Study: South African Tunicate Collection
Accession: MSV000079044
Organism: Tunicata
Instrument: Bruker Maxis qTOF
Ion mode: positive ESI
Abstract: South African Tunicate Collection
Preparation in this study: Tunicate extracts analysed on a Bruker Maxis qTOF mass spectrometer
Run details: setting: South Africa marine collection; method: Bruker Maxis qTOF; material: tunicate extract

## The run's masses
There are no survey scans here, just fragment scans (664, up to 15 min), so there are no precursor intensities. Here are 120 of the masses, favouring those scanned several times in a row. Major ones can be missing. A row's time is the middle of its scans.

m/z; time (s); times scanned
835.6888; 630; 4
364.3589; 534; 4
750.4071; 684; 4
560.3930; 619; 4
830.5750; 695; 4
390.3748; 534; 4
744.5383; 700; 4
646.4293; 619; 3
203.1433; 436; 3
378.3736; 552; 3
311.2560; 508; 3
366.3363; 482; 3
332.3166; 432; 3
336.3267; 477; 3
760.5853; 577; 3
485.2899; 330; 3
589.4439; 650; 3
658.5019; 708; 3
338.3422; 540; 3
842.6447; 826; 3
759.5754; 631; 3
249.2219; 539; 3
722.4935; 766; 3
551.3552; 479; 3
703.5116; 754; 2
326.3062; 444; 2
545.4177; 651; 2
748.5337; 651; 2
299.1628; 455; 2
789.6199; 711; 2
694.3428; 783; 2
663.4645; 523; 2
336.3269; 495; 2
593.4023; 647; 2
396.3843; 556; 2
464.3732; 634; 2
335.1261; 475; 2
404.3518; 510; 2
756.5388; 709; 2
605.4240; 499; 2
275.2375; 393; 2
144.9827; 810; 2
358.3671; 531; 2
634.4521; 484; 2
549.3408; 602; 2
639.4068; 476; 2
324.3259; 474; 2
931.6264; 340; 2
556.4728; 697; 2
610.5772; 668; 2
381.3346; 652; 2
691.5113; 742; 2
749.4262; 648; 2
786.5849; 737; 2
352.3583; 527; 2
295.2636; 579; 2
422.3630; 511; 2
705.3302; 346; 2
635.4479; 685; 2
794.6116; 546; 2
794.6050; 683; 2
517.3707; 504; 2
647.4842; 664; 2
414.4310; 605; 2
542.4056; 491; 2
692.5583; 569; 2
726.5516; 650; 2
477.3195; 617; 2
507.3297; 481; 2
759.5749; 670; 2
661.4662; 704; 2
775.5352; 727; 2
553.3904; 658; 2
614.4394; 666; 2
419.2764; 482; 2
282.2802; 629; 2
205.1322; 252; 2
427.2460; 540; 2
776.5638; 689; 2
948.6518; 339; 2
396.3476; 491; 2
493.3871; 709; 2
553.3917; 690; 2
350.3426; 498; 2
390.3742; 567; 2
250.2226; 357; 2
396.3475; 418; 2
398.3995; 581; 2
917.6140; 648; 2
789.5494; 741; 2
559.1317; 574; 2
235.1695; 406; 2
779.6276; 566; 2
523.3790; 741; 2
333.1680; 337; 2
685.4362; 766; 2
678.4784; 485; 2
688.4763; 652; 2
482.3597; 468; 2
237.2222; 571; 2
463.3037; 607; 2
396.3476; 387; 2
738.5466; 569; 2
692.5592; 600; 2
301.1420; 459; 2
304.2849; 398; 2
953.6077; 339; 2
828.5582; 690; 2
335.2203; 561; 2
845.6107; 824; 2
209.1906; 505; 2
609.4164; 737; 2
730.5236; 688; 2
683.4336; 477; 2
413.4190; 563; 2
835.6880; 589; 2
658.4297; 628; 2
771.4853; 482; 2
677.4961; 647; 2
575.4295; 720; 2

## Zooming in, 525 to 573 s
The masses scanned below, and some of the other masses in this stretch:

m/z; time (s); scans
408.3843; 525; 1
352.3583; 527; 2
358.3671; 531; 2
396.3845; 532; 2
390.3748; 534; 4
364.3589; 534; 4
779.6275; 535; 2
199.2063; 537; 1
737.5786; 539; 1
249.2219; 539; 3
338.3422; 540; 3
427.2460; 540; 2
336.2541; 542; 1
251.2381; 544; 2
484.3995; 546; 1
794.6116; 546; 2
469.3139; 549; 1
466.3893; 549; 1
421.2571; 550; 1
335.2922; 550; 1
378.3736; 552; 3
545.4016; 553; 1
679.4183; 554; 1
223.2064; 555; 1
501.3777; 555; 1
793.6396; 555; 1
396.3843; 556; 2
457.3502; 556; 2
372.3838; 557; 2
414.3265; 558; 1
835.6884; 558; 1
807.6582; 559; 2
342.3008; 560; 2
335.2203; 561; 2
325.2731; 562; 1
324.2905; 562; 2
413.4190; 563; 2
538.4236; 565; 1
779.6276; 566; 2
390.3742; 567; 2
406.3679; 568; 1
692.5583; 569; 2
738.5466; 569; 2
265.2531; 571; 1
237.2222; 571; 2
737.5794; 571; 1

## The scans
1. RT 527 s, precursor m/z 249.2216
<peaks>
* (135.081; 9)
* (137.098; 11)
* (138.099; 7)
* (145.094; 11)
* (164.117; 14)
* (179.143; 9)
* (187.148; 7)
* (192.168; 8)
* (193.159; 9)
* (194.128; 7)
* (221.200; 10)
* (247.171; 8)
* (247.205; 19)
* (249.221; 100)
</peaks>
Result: Ion formula probably C17H29O+.

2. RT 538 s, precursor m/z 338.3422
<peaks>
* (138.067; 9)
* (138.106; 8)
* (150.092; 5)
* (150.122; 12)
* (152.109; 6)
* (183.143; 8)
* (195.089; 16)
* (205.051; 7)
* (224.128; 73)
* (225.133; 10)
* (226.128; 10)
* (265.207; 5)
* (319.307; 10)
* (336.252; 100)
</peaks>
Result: The ion is C22H44NO+. A better scan would help confirm this. Some main peaks are unassigned, so the spectrum may be mixed.

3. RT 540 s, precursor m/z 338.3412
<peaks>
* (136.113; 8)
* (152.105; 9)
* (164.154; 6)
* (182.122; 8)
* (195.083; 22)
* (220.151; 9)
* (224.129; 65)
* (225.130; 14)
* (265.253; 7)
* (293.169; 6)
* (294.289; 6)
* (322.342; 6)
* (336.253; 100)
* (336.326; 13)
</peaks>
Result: The ion is C22H44NO+. A better scan would help confirm this.

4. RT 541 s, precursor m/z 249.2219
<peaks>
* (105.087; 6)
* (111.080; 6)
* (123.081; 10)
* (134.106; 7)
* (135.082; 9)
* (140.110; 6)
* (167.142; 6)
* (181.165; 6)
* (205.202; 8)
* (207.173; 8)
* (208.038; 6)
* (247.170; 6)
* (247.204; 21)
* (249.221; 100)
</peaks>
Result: Ion formula probably C17H29O+.

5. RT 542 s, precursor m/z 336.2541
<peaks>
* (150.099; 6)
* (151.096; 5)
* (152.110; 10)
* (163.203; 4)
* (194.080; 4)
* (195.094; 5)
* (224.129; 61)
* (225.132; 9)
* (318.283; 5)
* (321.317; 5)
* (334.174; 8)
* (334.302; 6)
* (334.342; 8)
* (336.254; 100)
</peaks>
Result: The ion is C20H34NO3+.
Fragment ions: 336.254 C20H34NO3+ (precursor); 224.129 C12H18NO3+; 194.080 C10H12NO3+

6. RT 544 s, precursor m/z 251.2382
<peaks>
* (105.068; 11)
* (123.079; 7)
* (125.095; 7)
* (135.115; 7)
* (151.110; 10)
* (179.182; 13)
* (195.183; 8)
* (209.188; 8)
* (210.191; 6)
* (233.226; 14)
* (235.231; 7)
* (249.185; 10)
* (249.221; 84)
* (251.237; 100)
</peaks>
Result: Ion formula probably C17H31O+.

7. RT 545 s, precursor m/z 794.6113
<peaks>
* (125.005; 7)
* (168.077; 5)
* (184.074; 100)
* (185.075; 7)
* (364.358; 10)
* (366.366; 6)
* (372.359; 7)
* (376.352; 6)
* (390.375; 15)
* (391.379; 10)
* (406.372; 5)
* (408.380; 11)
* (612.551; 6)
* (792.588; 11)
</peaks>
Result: C46H85NO7P+; most likely C46H84NO7P as [M+H]+. No structure assigned. Class: Glycerophospholipids. A better scan would help confirm this.
Fragment ions: 406.372 C26H48NO2+; 390.375 C26H48NO+; 364.358 C24H46NO+; 184.074 C5H15NO4P+

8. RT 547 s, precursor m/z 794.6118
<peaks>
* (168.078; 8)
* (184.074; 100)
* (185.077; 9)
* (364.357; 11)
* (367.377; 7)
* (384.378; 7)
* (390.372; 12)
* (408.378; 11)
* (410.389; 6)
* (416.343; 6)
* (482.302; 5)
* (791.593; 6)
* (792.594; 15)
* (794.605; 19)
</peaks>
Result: C46H85NO7P+; most likely C46H84NO7P as [M+H]+. No structure assigned. Class: Glycerophospholipids. A better scan would help confirm this.
Fragment ions: 794.605 C46H85NO7P+ (precursor); 482.302 C26H45NO5P+; 390.372 C26H48NO+; 364.357 C24H46NO+; 184.074 C5H15NO4P+; 168.078 C5H15NO3P+

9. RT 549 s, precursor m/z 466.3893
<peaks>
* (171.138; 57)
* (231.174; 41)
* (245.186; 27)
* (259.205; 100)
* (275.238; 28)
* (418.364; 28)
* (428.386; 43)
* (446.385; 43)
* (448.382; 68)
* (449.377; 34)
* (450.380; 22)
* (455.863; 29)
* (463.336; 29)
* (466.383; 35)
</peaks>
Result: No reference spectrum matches. No formula scored well. Neutral losses: H2O to 448.382, HF to 446.385.

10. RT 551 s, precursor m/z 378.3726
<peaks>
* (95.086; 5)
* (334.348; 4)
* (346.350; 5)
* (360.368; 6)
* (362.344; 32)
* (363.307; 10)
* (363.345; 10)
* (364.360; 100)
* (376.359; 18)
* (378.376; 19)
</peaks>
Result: The ion is C25H48NO+. Another ion of the same compound would help confirm this.
Fragment ions: 378.376 C25H48NO+ (precursor); 364.360 C24H46NO+ (loss of CH2); 362.344 C24H44NO+ (loss of CH4); 346.350 C24H44N+ (loss of CH4O); 334.348 C23H44N+ (loss of C2H4O); 95.086 C7H11+

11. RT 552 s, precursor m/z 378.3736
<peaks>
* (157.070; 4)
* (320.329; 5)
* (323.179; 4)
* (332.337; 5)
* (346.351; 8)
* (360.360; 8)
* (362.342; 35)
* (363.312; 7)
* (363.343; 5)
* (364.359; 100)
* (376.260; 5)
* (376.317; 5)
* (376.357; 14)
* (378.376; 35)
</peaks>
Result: Ion formula probably C25H48NO+. Another ion of the same compound would help confirm this.
Fragment ions: 378.376 C25H48NO+ (precursor); 364.359 C24H46NO+ (loss of CH2); 362.342 C24H44NO+ (loss of CH4)

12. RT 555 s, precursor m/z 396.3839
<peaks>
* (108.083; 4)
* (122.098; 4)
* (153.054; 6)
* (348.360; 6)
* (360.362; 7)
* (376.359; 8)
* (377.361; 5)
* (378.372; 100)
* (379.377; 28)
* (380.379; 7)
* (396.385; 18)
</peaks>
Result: A weak lead: SPB 25:2;O2, C25H49NO2, [M+H]+.
Fragment ions: 396.385 C25H50NO2+ (precursor); 378.372 C25H48NO+ (loss of H2O); 360.362 C25H46N+ (loss of 2 H2O); 348.360 C24H46N+ (loss of CH4O2); 122.098 C8H12N+

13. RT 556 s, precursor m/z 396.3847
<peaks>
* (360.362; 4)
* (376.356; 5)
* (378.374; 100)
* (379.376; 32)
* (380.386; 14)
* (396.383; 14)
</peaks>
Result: A weak lead: SPB 25:2;O2, C25H49NO2, [M+H]+.
Fragment ions: 396.383 C25H50NO2+ (precursor); 378.374 C25H48NO+ (loss of H2O); 360.362 C25H46N+ (loss of 2 H2O)

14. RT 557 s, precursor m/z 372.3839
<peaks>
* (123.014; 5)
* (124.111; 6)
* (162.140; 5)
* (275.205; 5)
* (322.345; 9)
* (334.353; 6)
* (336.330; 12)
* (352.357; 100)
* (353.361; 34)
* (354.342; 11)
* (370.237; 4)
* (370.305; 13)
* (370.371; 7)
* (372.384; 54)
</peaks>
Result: Ion formula probably C23H50NO2+.

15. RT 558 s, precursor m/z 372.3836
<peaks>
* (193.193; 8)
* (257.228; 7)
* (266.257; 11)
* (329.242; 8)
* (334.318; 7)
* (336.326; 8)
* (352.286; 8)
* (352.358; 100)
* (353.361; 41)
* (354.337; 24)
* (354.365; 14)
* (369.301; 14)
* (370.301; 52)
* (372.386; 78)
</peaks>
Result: Ion formula probably C23H50NO2+.

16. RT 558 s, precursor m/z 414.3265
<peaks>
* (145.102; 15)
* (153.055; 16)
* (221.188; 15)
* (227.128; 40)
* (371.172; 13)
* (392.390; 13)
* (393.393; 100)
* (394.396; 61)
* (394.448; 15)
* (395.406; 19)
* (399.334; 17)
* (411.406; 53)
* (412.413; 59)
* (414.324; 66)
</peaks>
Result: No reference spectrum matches. No formula scored well. Fragments with one fitting formula: 145.102 C11H13+.

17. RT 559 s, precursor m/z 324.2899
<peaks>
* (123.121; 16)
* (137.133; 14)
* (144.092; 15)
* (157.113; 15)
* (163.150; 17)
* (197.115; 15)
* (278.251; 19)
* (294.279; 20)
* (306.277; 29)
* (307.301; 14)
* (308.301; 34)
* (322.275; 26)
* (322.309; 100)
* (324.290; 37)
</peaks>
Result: C20H38NO2+; most likely C20H37NO2 as [M+H]+. No structure assigned. Some main peaks are unassigned, so the spectrum may be mixed.

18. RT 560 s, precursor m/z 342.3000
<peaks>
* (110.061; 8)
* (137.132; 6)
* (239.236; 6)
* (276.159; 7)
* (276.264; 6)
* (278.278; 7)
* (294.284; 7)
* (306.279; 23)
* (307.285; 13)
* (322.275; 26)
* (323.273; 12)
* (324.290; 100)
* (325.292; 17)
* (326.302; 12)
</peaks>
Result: C20H40NO3+; most likely C20H39NO3 as [M+H]+. No structure assigned.
Fragment ions: 324.290 C20H38NO2+ (loss of H2O); 306.279 C20H36NO+ (loss of 2 H2O); 239.236 C16H31O+; 137.132 C10H17+; 110.061 C6H8NO+

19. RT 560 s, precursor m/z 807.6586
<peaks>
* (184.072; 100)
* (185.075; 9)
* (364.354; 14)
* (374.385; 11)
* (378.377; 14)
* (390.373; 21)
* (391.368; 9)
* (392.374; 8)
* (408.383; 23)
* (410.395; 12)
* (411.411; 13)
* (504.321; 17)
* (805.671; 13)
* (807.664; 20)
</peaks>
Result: Ion formula probably C44H92N2O8P+. Class: Glycerophospholipids.
Fragment ions: 807.664 C44H92N2O8P+ (precursor); 408.383 C26H50NO2+; 390.373 C26H48NO+; 378.377 C25H48NO+; 184.072 C5H15NO4P+

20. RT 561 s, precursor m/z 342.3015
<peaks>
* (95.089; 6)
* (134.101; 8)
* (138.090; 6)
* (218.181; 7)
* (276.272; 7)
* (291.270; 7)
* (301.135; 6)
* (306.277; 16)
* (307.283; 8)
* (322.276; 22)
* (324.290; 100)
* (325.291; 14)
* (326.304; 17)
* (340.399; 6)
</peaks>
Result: C20H40NO3+; most likely C20H39NO3 as [M+H]+. No structure assigned.
Fragment ions: 324.290 C20H38NO2+ (loss of H2O); 306.277 C20H36NO+ (loss of 2 H2O)

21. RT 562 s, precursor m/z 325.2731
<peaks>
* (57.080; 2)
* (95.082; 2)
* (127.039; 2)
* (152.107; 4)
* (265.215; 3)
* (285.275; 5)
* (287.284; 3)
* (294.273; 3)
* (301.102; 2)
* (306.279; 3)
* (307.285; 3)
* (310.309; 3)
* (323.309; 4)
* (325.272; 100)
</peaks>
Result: The ion is C20H37O3+. Another ion of the same compound would help confirm this.

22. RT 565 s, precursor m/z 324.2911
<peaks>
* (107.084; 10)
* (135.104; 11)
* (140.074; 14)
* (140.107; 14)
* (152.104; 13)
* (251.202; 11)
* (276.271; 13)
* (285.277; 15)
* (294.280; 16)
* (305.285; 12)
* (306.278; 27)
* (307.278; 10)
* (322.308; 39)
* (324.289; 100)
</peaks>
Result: Elutes with scan 18, and together they fit one molecule, C20H39NO3, as [M+H]+ there and [M+H-H2O]+ here. The ion is then C20H38NO2+.

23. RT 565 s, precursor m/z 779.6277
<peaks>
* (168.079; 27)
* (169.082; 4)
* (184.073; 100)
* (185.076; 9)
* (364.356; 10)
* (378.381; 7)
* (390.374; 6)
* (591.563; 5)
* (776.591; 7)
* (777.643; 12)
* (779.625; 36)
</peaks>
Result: Ion formula probably C42H88N2O8P+.
Fragment ions: 779.625 C42H88N2O8P+ (precursor); 390.374 C26H48NO+; 364.356 C24H46NO+; 184.073 C5H15NO4P+; 168.079 C5H15NO3P+

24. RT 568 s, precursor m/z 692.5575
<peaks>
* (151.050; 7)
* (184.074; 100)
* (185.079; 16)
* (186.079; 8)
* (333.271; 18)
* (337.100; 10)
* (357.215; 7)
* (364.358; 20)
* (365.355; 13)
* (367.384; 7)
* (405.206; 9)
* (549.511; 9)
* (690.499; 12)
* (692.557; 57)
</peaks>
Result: [M+H]+ of PC O-30:0, C38H78NO7P (rule-based lipid annotation). Only the total of carbons and double bonds is known.
Fragment ions: 692.557 C38H79NO7P+ (precursor); 364.358 C24H46NO+; 184.074 C5H15NO4P+

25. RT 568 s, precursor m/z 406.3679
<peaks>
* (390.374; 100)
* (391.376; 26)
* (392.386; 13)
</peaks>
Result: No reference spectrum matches. Ranked ion formulas (unconfirmed): C26H48NO2+ 0.83. Top candidate: [M+H]+ of C26H47NO2.

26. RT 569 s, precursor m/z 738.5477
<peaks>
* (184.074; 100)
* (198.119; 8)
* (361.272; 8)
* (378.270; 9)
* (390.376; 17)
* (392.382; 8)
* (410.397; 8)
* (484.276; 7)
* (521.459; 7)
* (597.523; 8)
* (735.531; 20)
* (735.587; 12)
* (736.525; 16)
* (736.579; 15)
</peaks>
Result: Ion formula probably C42H77NO7P+. Class: Glycerophospholipids. A better scan would help confirm this.
Fragment ions: 597.523 C40H69O3+; 521.459 C33H61O4+; 410.397 C26H52NO2+; 390.376 C26H48NO+; 361.272 C23H37O3+; 184.074 C5H15NO4P+

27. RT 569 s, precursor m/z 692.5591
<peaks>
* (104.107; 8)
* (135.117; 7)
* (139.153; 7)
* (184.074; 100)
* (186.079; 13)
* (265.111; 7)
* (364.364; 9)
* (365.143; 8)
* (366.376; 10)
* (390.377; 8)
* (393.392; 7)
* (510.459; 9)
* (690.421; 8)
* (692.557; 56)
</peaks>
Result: Lipid: PC O-30:0 (C38H78NO7P, [M+H]+).
Fragment ions: 692.557 C38H79NO7P+ (precursor); 366.376 C24H48NO+; 184.074 C5H15NO4P+; 135.117 C10H15+; 104.107 C5H14NO+

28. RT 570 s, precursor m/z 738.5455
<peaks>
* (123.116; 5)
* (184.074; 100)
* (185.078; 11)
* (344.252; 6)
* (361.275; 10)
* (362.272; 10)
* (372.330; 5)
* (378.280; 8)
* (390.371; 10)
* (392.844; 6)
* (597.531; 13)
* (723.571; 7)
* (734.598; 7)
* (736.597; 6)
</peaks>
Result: Ion formula probably C42H77NO7P+. Class: Glycerophospholipids.
Fragment ions: 390.371 C26H48NO+; 372.330 C25H42NO+; 362.272 C22H36NO3+; 361.275 C23H37O3+; 184.074 C5H15NO4P+; 123.116 C9H15+

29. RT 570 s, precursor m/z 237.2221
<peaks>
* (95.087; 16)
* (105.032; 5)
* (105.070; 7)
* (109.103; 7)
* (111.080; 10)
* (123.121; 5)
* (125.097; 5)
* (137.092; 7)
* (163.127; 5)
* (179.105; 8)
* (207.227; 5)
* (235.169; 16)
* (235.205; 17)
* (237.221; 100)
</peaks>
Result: C16H29O+; most likely C16H28O as [M+H]+. No structure assigned.

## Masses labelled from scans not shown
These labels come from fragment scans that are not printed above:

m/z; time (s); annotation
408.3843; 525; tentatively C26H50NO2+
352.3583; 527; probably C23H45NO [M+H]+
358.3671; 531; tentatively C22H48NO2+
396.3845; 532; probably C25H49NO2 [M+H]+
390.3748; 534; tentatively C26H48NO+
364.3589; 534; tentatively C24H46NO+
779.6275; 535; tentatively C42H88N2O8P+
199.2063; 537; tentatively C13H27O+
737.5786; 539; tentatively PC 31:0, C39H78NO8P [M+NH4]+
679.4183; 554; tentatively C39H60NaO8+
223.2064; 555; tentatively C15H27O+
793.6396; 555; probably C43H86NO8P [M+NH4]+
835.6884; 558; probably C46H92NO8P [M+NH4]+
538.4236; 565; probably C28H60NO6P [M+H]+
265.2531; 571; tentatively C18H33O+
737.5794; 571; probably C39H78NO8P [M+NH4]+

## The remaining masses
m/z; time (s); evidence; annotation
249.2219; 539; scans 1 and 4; tentatively C17H29O+
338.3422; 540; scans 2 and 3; probably C22H44NO+ (the spectrum may be mixed)
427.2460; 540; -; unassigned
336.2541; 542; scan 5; C20H34NO3+
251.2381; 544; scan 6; tentatively C17H31O+
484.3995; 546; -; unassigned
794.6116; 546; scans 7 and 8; probably C46H84NO7P [M+H]+
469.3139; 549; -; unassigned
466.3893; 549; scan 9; unassigned
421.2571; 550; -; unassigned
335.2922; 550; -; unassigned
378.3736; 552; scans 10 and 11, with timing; probably [M+H-H2O]+ of the molecule that gives 396.3843 (tentatively SPB 25:2;O2)
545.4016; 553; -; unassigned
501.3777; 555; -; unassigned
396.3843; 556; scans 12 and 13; tentatively SPB 25:2;O2, C25H49NO2 [M+H]+
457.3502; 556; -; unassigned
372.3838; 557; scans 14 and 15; tentatively C23H50NO2+
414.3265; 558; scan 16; unassigned
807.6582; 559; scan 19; tentatively C44H92N2O8P+
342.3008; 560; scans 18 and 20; probably C20H39NO3 [M+H]+
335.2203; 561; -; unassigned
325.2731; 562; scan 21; probably C20H37O3+
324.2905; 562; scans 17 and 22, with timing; probably [M+H-H2O]+ of the molecule that gives 342.3008 (C20H39NO3)
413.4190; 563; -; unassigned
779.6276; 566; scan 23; tentatively C42H88N2O8P+
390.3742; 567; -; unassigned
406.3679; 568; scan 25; unassigned
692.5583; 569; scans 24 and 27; PC O-30:0, C38H78NO7P [M+H]+
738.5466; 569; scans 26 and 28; tentatively C42H77NO7P+
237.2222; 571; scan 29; probably C16H28O [M+H]+

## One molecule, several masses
- At 556 s, 2 masses probably come from one molecule, tentatively SPB 25:2;O2 (C25H49NO2): 396.3843 [M+H]+ and 378.3736 [M+H-H2O]+.
- At 560 s, 2 masses probably come from one molecule, C20H39NO3: 342.3008 [M+H]+ and 324.2905 [M+H-H2O]+.